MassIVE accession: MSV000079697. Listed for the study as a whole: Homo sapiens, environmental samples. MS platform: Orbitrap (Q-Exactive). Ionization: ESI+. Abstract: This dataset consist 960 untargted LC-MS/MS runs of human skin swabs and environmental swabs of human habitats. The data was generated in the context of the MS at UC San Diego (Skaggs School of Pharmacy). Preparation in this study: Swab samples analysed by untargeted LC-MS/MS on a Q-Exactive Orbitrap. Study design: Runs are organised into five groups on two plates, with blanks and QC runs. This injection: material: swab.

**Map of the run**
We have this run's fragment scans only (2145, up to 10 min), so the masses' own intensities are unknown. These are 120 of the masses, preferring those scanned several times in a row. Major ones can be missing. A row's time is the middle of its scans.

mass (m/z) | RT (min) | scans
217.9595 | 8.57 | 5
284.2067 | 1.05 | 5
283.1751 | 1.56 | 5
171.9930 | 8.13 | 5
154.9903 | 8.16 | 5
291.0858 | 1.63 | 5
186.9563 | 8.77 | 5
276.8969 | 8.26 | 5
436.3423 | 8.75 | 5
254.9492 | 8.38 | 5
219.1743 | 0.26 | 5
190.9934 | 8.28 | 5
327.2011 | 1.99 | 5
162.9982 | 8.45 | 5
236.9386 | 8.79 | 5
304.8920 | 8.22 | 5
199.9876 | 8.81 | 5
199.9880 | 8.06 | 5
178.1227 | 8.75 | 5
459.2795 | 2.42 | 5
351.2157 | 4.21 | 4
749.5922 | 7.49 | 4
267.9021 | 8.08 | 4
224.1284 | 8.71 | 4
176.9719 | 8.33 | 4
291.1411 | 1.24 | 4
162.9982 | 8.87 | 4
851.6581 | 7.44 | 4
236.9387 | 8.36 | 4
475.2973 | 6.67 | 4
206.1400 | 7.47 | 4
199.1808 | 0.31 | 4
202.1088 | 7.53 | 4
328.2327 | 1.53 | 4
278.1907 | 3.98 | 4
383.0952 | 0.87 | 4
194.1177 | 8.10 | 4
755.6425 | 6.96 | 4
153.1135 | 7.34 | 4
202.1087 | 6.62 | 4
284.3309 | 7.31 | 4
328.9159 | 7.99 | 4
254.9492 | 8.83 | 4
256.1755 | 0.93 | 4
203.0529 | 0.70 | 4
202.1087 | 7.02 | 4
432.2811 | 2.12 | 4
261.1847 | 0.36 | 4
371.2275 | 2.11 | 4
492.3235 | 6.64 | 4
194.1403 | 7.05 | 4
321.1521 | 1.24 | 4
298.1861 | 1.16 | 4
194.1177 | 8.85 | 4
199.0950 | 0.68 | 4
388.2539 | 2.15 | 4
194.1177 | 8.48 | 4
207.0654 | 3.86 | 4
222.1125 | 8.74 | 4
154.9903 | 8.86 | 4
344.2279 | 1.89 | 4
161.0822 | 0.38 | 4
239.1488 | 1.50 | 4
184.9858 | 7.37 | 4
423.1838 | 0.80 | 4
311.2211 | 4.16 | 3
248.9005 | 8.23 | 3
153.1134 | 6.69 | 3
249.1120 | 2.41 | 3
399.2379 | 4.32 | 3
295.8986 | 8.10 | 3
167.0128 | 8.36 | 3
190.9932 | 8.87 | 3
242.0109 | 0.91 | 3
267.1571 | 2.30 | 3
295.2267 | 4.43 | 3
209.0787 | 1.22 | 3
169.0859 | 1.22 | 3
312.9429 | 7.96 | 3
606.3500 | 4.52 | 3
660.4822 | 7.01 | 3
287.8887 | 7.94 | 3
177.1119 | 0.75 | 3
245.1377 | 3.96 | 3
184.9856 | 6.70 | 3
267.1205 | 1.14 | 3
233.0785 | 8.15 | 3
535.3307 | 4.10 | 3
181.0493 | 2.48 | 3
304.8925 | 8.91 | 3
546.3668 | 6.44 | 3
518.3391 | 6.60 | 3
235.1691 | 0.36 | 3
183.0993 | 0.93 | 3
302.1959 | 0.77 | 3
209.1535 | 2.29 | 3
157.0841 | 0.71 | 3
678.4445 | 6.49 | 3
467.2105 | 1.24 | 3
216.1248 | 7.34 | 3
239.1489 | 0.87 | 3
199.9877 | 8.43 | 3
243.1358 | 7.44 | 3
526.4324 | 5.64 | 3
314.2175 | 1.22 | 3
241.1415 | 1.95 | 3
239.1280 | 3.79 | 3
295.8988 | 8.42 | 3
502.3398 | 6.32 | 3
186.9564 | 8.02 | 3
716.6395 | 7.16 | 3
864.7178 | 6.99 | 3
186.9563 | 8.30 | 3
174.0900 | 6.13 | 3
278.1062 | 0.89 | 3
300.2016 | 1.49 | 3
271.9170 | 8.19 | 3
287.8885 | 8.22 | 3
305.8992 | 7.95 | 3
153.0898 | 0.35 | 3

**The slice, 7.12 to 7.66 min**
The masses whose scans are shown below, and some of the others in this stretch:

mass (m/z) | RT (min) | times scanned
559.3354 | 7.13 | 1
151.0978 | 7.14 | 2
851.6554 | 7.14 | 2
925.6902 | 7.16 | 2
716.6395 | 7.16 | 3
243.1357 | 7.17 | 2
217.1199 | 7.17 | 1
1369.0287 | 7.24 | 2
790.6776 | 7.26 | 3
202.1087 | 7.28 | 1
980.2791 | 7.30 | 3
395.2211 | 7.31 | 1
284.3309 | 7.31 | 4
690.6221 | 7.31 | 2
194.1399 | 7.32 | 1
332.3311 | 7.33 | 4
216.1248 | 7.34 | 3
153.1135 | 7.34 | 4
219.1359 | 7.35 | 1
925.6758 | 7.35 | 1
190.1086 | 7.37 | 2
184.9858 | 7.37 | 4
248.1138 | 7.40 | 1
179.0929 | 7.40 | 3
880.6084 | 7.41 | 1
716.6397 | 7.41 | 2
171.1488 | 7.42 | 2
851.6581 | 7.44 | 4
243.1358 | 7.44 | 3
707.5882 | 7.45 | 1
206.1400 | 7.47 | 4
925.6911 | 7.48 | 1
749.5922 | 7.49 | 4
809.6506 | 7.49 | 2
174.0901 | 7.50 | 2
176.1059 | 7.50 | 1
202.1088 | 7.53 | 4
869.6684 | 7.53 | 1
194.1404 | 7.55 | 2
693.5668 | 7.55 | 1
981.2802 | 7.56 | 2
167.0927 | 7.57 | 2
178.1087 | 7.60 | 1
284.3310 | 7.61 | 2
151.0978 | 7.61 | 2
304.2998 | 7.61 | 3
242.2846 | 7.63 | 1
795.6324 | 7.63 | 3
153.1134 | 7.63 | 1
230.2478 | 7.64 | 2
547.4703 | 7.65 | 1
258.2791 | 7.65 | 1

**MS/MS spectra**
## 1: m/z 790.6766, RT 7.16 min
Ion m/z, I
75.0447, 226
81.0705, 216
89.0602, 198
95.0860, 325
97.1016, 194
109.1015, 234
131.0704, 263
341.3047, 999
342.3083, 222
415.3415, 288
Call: Ion C45H92NO9+, likely [M+NH4]+ of C45H88O9; structure open. Estimated probability 0.93. Class: Glycerolipids.
Annotated peaks:
75.0447: C3H7O2+
81.0705: C6H9+
95.0860: C7H11+
97.1016: C7H13+
109.1015: C8H13+
131.0704: C6H11O3+
341.3047: C21H41O3+
415.3415: C24H47O5+

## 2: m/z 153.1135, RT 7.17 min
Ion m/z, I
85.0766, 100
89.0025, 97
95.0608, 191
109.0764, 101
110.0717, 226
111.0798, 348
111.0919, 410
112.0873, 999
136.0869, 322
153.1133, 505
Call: The ion is C7H13N4+. Estimated probability 1.00.
Annotated peaks:
85.0766: C4H9N2+ loss of C3H4N2
95.0608: C5H7N2+ loss of C2H6N2
109.0764: C6H9N2+ loss of CH4N2
110.0717: C5H8N3+ loss of C2H5N
111.0919: C6H11N2+ loss of CH2N2
112.0873: C5H10N3+ loss of C2H3N
136.0869: C7H10N3+ loss of NH3
153.1133: C7H13N4+ precursor

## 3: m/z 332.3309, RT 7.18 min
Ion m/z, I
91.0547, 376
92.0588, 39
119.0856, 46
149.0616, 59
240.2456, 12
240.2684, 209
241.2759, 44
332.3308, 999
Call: The ion is C23H42N+. Estimated probability 1.00. Class: Benzene and substituted derivatives.
Annotated peaks:
91.0547: C7H7+
119.0856: C9H11+
240.2684: C16H34N+ loss of C7H8
332.3308: C23H42N+ precursor

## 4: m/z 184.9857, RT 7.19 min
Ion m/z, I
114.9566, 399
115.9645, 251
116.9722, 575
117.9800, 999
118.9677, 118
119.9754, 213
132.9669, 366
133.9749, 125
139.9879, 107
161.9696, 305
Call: Likely inorganic or metal-containing ion. Estimated probability 0.80.

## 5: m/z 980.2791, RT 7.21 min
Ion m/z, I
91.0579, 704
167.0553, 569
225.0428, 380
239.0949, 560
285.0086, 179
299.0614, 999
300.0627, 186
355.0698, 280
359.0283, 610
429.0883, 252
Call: Likely siloxane background ion. Estimated probability 0.95.

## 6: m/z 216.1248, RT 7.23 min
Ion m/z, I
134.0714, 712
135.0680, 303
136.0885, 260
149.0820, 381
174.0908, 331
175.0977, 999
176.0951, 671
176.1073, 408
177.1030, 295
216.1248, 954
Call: The ion is C11H14N5+. This scan alone may not settle the call. Estimated probability 0.90.
Annotated peaks:
134.0714: C7H8N3+ loss of C4H6N2
149.0820: C7H9N4+ loss of C4H5N
174.0908: C9H10N4+•
175.0977: C9H11N4+ loss of C2H3N
216.1248: C11H14N5+ precursor

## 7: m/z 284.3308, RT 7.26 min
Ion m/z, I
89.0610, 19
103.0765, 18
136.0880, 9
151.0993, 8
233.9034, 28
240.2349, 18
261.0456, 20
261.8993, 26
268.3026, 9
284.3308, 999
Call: Tentative composition C19H42N+. This scan alone may not settle the call.

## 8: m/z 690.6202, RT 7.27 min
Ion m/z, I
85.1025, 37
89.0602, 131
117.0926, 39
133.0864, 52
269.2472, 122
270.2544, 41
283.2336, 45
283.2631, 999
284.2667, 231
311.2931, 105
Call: By mass alone: 89.0602 C4H9O2+. Tentative formulas, best first: C40H84NO7+, score 0.12.

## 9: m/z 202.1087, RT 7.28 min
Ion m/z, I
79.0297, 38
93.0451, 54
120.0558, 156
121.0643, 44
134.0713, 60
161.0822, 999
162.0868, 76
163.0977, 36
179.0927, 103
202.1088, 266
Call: The ion is C10H12N5+. Estimated probability 0.99.
Annotated peaks:
93.0451: C5H5N2+
120.0558: C6H6N3+ loss of C4H6N2
134.0713: C7H8N3+ loss of C3H4N2
161.0822: C8H9N4+ loss of C2H3N
202.1088: C10H12N5+ precursor

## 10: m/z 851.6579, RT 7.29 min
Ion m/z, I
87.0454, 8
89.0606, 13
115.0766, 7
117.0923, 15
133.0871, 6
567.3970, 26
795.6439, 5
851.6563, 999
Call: By mass alone: 89.0606 C4H9O2+. Possible markers: 89.0606 (polyethylene glycol unit).

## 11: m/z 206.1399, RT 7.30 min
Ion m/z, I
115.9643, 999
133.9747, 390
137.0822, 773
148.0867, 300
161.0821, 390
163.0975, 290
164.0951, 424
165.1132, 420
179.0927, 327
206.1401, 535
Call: Tentative composition C10H16N5+. Estimated probability 0.68.
Annotated peaks:
137.0822: C6H9N4+ loss of C4H7N
148.0867: C8H10N3+ loss of C2H6N2
161.0821: C8H9N4+ loss of C2H7N
163.0975: C8H11N4+ loss of C2H5N
165.1132: C8H13N4+ loss of C2H3N
206.1401: C10H16N5+ precursor

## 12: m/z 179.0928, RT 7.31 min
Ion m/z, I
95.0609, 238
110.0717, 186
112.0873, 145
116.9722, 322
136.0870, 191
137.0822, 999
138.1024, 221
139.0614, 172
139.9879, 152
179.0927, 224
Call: Ion C8H11N4O+, likely [M+H]+ of C8H10N4O; structure open. Estimated probability 0.83.
Annotated peaks:
95.0609: C5H7N2+ loss of C3H4N2O
110.0717: C5H8N3+ loss of C3H3NO
112.0873: C5H10N3+ loss of C3HNO
136.0870: C7H10N3+ loss of HNCO
137.0822: C6H9N4+ loss of C2H2O
139.0614: C5H7N4O+ loss of C3H4
179.0927: C8H11N4O+ precursor

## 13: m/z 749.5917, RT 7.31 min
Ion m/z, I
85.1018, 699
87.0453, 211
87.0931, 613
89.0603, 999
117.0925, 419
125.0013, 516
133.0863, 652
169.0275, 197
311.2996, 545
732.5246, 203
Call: By mass alone: 89.0603 C4H9O2+, 85.1018 C6H13+. Possible markers: 89.0603 (polyethylene glycol unit).

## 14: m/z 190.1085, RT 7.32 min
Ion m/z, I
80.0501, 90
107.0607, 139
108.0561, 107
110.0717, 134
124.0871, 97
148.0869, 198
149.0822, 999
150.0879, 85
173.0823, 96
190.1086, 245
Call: The ion is C9H12N5+. Estimated probability 0.97.
Annotated peaks:
80.0501: C5H6N+
107.0607: C6H7N2+ loss of C3H5N3
108.0561: C5H6N3+ loss of C4H6N2
110.0717: C5H8N3+ loss of C4H4N2
124.0871: C6H10N3+ loss of C3H2N2
148.0869: C8H10N3+ loss of CH2N2
149.0822: C7H9N4+ loss of C2H3N
173.0823: C9H9N4+ loss of NH3
190.1086: C9H12N5+ precursor

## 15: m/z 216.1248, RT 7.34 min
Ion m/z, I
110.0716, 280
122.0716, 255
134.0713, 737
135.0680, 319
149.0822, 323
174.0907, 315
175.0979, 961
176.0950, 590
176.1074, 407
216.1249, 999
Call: The ion is C11H14N5+. This scan alone may not settle the call. Estimated probability 0.92.
Annotated peaks:
110.0716: C5H8N3+
122.0716: C6H8N3+ loss of C5H6N2
134.0713: C7H8N3+ loss of C4H6N2
149.0822: C7H9N4+ loss of C4H5N
174.0907: C9H10N4+•
175.0979: C9H11N4+ loss of C2H3N
216.1249: C11H14N5+ precursor

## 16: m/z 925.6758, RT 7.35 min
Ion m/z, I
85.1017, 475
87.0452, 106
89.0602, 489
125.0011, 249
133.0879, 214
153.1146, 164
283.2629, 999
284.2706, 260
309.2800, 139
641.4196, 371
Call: By mass alone: 89.0602 C4H9O2+, 87.0452 C4H7O2+, 85.1017 C6H13+. Possible markers: 89.0602 (polyethylene glycol unit).

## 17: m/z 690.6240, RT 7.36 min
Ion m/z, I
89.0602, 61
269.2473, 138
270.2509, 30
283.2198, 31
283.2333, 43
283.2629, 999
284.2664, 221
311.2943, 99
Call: Tentative formulas, best first: C40H84NO7+, score 0.60. Assuming C40H84NO7+: peaks explained: 311.2943 C20H39O2+, 283.2629 C18H35O2+, 269.2473 C17H33O2+.

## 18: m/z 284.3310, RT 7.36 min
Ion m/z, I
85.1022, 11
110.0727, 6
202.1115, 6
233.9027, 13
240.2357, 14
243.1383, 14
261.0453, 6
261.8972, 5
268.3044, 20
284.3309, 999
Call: The ion is C19H42N+. This scan alone may not settle the call.

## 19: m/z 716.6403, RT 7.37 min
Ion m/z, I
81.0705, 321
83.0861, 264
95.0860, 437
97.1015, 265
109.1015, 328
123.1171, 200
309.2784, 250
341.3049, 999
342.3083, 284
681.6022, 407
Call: Tentative composition C42H86NO7+.
Annotated peaks:
81.0705: C6H9+
83.0861: C6H11+
95.0860: C7H11+
97.1015: C7H13+
109.1015: C8H13+
123.1171: C9H15+
309.2784: C20H37O2+
341.3049: C21H41O3+
681.6022: C42H81O6+ loss of H2O + NH3

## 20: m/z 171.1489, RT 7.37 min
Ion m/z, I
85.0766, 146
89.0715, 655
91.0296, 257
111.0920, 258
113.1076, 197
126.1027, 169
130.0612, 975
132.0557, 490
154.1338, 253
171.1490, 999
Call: Tentative composition C9H19N2O+. This scan alone may not settle the call.

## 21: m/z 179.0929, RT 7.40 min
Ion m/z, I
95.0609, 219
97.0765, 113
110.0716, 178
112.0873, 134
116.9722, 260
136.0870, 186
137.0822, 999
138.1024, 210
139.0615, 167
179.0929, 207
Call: Ion C8H11N4O+, likely [M+H]+ of C8H10N4O; structure open. Estimated probability 0.83.
Annotated peaks:
95.0609: C5H7N2+ loss of C3H4N2O
97.0765: C5H9N2+ loss of C3H2N2O
110.0716: C5H8N3+ loss of C3H3NO
112.0873: C5H10N3+ loss of C3HNO
136.0870: C7H10N3+ loss of HNCO
137.0822: C6H9N4+ loss of C2H2O
139.0615: C5H7N4O+ loss of C3H4
179.0929: C8H11N4O+ precursor

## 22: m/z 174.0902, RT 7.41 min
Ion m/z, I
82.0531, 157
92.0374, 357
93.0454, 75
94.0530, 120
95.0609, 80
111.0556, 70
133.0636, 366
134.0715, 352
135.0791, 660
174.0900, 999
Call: No confident match or formula.

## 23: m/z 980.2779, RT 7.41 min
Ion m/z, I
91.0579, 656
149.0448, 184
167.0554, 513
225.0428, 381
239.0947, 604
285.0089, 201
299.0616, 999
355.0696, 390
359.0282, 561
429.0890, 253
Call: Likely siloxane background ion. Estimated probability 0.95.

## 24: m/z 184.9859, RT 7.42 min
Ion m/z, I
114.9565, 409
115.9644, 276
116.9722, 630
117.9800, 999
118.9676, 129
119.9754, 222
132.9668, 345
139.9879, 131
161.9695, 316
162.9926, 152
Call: Likely inorganic or metal-containing ion. Estimated probability 0.80.

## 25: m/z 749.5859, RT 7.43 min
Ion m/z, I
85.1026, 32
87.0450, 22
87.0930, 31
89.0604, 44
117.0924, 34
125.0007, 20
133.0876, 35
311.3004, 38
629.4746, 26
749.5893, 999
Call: By mass alone: 89.0604 C4H9O2+, 87.0450 C4H7O2+. Possible markers: 89.0604 (polyethylene glycol unit).

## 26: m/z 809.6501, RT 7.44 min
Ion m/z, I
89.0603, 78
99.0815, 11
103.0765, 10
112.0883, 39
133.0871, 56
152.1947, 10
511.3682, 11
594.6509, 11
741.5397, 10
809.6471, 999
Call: By mass alone: 99.0815 C6H11O+, 89.0603 C4H9O2+. Possible markers: 89.0603 (polyethylene glycol unit).

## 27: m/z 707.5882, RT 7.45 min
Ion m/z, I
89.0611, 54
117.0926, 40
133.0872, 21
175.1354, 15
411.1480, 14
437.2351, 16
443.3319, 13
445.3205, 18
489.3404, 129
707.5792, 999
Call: No confident match or formula.

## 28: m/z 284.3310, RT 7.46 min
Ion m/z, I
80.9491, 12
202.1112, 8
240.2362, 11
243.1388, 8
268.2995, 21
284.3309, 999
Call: The ion is C19H42N+.

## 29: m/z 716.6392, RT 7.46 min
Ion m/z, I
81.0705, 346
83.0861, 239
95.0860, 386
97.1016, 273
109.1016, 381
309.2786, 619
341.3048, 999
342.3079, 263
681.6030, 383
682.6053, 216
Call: Tentative composition C42H86NO7+.
Annotated peaks:
81.0705: C6H9+
83.0861: C6H11+
95.0860: C7H11+
97.1016: C7H13+
109.1016: C8H13+
309.2786: C20H37O2+
341.3048: C21H41O3+
681.6030: C42H81O6+ loss of H2O + NH3

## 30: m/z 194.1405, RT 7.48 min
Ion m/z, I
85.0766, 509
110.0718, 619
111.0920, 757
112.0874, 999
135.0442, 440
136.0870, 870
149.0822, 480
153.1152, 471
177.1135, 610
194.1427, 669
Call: Mass differences fit C2H7N to 149.0822. Tentative formulas, best first: C9H16N5+, score 0.82. The first would be C9H15N5 as [M+H]+. Assuming C9H16N5+: fragment formulas: 149.0822 C7H9N4+, 136.0870 C7H10N3+, 112.0874 C5H10N3+, 111.0920 C6H11N2+, 110.0718 C5H8N3+, 85.0766 C4H9N2+.

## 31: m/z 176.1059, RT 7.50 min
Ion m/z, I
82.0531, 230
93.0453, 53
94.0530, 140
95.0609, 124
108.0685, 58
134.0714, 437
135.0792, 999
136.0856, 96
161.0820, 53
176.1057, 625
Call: Tentative composition C11H14NO+. This scan alone may not settle the call.

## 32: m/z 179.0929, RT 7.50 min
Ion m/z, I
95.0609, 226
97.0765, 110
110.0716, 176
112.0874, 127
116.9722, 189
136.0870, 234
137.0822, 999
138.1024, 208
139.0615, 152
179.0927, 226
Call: Ion C8H11N4O+, likely [M+H]+ of C8H10N4O; structure open. Estimated probability 0.83.
Annotated peaks:
95.0609: C5H7N2+ loss of C3H4N2O
97.0765: C5H9N2+ loss of C3H2N2O
110.0716: C5H8N3+ loss of C3H3NO
112.0874: C5H10N3+ loss of C3HNO
136.0870: C7H10N3+ loss of HNCO
137.0822: C6H9N4+ loss of C2H2O
139.0615: C5H7N4O+ loss of C3H4
179.0927: C8H11N4O+ precursor

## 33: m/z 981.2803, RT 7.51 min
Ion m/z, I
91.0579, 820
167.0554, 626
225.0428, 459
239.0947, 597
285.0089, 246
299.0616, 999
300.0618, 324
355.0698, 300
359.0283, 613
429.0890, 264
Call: Likely siloxane background ion. Estimated probability 0.95.

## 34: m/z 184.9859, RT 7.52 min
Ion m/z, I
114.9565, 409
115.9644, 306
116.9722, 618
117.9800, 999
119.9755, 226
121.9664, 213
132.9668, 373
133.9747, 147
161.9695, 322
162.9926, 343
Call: Likely inorganic or metal-containing ion. Estimated probability 0.80.

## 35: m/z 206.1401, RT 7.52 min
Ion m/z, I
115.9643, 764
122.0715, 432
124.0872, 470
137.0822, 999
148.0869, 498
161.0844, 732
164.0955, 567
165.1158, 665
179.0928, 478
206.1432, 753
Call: By mass alone: 148.0869 C8H10N3+.

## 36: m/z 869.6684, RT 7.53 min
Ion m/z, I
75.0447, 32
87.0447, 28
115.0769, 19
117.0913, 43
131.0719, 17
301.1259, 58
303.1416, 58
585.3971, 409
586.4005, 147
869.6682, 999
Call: By mass alone: 87.0447 C4H7O2+, 75.0447 C3H7O2+.

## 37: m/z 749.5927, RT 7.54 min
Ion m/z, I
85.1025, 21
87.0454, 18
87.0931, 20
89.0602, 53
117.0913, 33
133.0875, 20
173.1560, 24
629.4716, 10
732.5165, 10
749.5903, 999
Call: By mass alone: 117.0913 C6H13O2+, 89.0602 C4H9O2+. Possible markers: 89.0602 (polyethylene glycol unit).

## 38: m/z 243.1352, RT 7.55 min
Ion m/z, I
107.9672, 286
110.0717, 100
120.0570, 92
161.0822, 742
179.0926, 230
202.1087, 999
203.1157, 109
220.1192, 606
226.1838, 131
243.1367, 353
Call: The ion is C12H15N6+. This ion alone may not settle the call. Estimated probability 0.97.
Annotated peaks:
110.0717: C5H8N3+
161.0822: C8H9N4+ loss of C4H6N2
202.1087: C10H12N5+ loss of C2H3N
203.1157: C10H13N5+•
243.1367: C12H15N6+ precursor

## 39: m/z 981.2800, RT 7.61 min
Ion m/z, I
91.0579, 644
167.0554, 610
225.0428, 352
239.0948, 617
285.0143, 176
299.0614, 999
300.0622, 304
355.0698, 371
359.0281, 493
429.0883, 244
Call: Likely siloxane background ion. Estimated probability 0.95.

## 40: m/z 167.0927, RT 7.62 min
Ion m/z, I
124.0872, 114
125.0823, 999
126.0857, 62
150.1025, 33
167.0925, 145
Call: Ion C7H11N4O+, likely [M+H]+ of C7H10N4O; structure open. Estimated probability 0.95. Class: Organonitrogen compounds.
Annotated peaks:
124.0872: C6H10N3+ loss of HNCO
125.0823: C5H9N4+ loss of C2H2O
167.0925: C7H11N4O+ precursor
Ranked candidates for C7H10N4O [M+H]+:
0.06 CC(=O)Nc1nc(C)nc(C)n1 (in silico)
0.05 CC(=O)Nc1nnc(C)c(C)n1 (in silico)
0.04 N-[6-(methylamino)pyrimidin-4-yl]acetamide, CNc1cc(NC(C)=O)ncn1
0.85 none of these

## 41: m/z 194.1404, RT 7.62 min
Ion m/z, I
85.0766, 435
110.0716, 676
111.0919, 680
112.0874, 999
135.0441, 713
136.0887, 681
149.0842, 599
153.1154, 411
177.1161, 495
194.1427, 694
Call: By mass alone: 111.0919 C6H11N2+, 85.0766 C4H9N2+.

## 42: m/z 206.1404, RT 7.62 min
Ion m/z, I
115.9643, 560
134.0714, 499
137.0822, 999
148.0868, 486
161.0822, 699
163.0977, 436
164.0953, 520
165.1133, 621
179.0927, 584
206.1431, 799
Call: Mass differences fit C2H7N to 161.0822. Tentative formulas, best first: C10H16N5+, score 0.74. Assuming C10H16N5+: peaks explained: 165.1133 C8H13N4+, 163.0977 C8H11N4+, 161.0822 C8H9N4+, 148.0868 C8H10N3+, 137.0822 C6H9N4+, 134.0714 C7H8N3+.

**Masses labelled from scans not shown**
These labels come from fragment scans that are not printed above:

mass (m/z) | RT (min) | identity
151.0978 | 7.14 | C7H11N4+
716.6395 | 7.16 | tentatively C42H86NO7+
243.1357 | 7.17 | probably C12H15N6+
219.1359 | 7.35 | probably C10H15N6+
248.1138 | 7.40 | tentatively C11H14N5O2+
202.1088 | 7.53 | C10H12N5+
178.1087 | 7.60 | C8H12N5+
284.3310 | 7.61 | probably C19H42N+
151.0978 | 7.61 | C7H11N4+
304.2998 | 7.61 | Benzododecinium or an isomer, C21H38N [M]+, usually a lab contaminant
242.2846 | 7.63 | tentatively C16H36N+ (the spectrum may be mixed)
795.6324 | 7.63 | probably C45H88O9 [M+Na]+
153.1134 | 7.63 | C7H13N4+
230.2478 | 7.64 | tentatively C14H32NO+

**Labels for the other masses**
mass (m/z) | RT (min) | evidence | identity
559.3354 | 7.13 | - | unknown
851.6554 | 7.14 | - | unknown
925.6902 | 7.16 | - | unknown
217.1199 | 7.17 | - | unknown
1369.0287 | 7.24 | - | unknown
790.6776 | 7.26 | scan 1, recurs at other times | probably C45H88O9 [M+NH4]+ (perhaps background, or a peak's tail)
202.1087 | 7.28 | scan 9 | C10H12N5+
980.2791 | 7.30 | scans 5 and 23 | probably a siloxane background ion
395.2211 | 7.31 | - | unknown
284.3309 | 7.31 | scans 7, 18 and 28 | tentatively C19H42N+
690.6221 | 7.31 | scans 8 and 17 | unknown
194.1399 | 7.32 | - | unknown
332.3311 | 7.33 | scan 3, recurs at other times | C23H42N+ (perhaps background, or a peak's tail)
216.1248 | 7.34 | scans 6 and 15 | probably C11H14N5+
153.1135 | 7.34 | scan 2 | C7H13N4+
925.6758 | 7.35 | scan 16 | unknown
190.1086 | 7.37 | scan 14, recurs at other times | C9H12N5+ (perhaps background, or a peak's tail)
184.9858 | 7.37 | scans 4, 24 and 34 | probably an inorganic or metal-containing ion
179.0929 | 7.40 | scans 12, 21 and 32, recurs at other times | probably C8H10N4O [M+H]+ (perhaps background, or a peak's tail)
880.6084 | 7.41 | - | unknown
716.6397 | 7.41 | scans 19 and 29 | tentatively C42H86NO7+
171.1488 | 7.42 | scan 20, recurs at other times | tentatively C9H19N2O+ (perhaps background, or a peak's tail)
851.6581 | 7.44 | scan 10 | unknown
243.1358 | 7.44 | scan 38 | probably C12H15N6+
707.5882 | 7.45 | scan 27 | unknown
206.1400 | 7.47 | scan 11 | tentatively C10H16N5+
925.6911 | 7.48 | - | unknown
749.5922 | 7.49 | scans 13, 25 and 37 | unknown
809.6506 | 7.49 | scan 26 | unknown
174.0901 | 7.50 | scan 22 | unknown
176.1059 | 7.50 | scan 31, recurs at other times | tentatively C11H14NO+ (perhaps background, or a peak's tail)
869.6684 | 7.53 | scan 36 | unknown
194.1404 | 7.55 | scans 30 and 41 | unknown
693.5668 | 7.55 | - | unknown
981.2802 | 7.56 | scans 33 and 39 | probably a siloxane background ion
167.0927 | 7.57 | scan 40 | probably C7H10N4O [M+H]+
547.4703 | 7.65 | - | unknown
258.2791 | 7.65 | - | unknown